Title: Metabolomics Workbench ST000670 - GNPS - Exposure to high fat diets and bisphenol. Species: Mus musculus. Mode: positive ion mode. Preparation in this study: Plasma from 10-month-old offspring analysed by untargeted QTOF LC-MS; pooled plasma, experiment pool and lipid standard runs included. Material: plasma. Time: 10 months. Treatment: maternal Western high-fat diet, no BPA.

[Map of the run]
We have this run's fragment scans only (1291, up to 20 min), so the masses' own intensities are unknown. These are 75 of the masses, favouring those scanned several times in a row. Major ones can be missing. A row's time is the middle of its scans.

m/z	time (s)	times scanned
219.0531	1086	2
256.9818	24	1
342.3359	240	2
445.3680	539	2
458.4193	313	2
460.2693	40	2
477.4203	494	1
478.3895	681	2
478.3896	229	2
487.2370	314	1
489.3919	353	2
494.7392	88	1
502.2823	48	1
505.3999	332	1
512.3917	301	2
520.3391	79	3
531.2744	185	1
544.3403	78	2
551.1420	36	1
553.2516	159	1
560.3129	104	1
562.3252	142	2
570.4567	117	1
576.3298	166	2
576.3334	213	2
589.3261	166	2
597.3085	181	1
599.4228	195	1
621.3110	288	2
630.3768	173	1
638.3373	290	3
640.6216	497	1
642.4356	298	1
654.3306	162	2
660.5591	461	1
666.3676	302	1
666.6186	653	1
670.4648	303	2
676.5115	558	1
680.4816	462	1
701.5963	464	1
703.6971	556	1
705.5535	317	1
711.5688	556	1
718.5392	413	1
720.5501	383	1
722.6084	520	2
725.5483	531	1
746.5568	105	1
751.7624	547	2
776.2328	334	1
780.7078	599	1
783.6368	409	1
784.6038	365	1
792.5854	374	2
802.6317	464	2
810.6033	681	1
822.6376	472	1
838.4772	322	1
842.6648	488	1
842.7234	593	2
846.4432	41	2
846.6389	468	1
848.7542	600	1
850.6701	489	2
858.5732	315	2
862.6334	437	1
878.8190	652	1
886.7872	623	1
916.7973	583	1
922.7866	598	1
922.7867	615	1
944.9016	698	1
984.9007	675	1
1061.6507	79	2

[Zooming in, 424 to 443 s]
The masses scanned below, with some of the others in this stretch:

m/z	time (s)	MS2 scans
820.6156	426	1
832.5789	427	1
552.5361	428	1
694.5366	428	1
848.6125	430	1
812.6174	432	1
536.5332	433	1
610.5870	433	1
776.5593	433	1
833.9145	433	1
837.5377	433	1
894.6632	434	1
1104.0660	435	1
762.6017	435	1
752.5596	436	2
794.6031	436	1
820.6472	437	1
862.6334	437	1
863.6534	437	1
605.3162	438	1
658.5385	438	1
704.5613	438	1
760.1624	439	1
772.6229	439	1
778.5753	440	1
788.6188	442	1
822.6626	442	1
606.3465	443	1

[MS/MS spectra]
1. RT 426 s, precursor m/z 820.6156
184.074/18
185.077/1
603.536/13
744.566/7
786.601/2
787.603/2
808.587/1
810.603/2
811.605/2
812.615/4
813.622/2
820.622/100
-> Tentatively the lipid PC O-40:7 (C48H84NO7P, [M+H]+). What was isolated is the M+2 isotope of that ion. Estimated probability 0.58.

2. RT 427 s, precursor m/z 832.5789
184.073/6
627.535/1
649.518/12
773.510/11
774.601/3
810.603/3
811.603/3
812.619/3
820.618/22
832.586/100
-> Tentative composition C46H84NNaO8P+. Another ion of the same compound would help confirm this.

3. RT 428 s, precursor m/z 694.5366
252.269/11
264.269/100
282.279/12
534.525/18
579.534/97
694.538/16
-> Tentative composition C37H77NO8P+. This scan alone may not settle the call. Estimated probability 0.86.

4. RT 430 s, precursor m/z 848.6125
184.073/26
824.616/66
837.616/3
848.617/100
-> Tentative composition C49H87NO8P+. This scan alone may not settle the call.

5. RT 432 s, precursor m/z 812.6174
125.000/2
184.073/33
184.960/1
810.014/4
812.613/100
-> [M+H]+ of PC 38:3, C46H86NO8P (rule-based lipid annotation).

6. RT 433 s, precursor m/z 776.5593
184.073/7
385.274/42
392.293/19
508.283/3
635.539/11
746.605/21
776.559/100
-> Composition C45H79NO7P+; not identified further. Estimated probability 1.00. Class: Glycerophospholipids.

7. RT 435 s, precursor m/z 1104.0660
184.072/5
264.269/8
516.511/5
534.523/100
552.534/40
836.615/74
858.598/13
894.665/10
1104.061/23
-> Tentative composition C70H139N2O6+. Some main peaks are unassigned, so the spectrum may be mixed.

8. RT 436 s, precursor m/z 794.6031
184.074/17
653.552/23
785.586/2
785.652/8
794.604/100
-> Level 3: PC O-38:5 | C46H84NO7P | [M+H]+.

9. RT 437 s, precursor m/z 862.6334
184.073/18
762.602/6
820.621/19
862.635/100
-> Fragments: 820.621 C48H87NO7P+, 184.073 C5H15NO4P+. Likely formula C50H88NO8P ([M+H]+, ion C50H89NO8P+). Estimated probability 0.72.

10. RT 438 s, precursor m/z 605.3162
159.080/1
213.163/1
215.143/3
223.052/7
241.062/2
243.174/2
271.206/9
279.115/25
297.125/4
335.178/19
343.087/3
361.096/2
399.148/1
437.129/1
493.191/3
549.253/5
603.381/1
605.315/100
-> Formula C33H50O6P2, ion [M+H]+. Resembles Bis (2,4-di-tert-butylphenyl) pentaerythritol diphosphite (CC(C)(C)c1ccc(OP2OCC3(CO2)COP(Oc2ccc(C(C)(C)C)cc2C(C)(C)C)OC3)c(C(C)(C)C)c1) but not peak for peak; possibly an isomer.

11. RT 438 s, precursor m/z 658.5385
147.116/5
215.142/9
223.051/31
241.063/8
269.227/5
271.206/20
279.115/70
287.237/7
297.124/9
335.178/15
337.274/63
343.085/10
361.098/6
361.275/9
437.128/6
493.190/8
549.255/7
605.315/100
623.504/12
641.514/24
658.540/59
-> Assigned ions: 641.514 C41H69O5+, 337.274 C21H37O3+. Level 3: DG 18:2_20:4 | C41H68O5 | [M+NH4]+.

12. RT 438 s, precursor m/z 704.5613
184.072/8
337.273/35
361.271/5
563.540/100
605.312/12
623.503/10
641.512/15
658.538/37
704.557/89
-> Tentative composition C39H79NO7P+. This scan alone may not settle the call. Estimated probability 0.69.

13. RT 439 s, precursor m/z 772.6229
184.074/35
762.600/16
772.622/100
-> Likely formula C44H86NO7P ([M+H]+, ion C44H87NO7P+). Estimated probability 0.94. Class: Glycerophospholipids.

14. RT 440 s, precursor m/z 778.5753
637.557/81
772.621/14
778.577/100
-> Composition C45H81NO7P+; not identified further. Estimated probability 0.97. Class: Glycerophospholipids.

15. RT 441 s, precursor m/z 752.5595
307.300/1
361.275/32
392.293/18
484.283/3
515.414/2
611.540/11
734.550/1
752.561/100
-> Lipid PE O-38:5 (C43H78NO7P, [M+H]+); chains and positions are not fixed. Estimated probability 0.99.

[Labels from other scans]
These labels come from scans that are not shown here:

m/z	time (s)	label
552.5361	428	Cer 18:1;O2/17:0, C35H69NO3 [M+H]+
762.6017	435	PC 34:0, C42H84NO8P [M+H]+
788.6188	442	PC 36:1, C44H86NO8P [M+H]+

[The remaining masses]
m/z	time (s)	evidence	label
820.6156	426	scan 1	perhaps an isotope peak of C48H85NO7P+
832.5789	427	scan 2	tentatively C46H84NNaO8P+
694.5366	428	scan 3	tentatively C37H77NO8P+
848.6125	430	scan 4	tentatively C49H87NO8P+
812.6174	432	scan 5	PC 38:3, C46H86NO8P [M+H]+
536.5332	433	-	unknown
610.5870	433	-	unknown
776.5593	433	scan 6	C45H79NO7P+
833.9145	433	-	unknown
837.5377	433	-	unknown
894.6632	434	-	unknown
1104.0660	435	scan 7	tentatively C70H139N2O6+ (the spectrum may be mixed)
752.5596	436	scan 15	PE O-38:5, C43H78NO7P [M+H]+
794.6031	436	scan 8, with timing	PC O-38:5, C46H84NO7P [M+H]+, though it may just be [M+Na]+ of the molecule that gives 772.6229 (C44H86NO7P)
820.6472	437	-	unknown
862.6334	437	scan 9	probably C50H88NO8P [M+H]+
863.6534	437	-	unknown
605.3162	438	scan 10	tentatively Bis (2,4-di-tert-butylphenyl) pentaerythritol diphosphite or an isomer, C33H50O6P2 [M+H]+, usually a lab contaminant
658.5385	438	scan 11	DG 18:2_20:4, C41H68O5 [M+NH4]+
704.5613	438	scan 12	tentatively C39H79NO7P+
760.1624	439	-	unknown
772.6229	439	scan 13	probably C44H86NO7P [M+H]+
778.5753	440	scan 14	C45H81NO7P+
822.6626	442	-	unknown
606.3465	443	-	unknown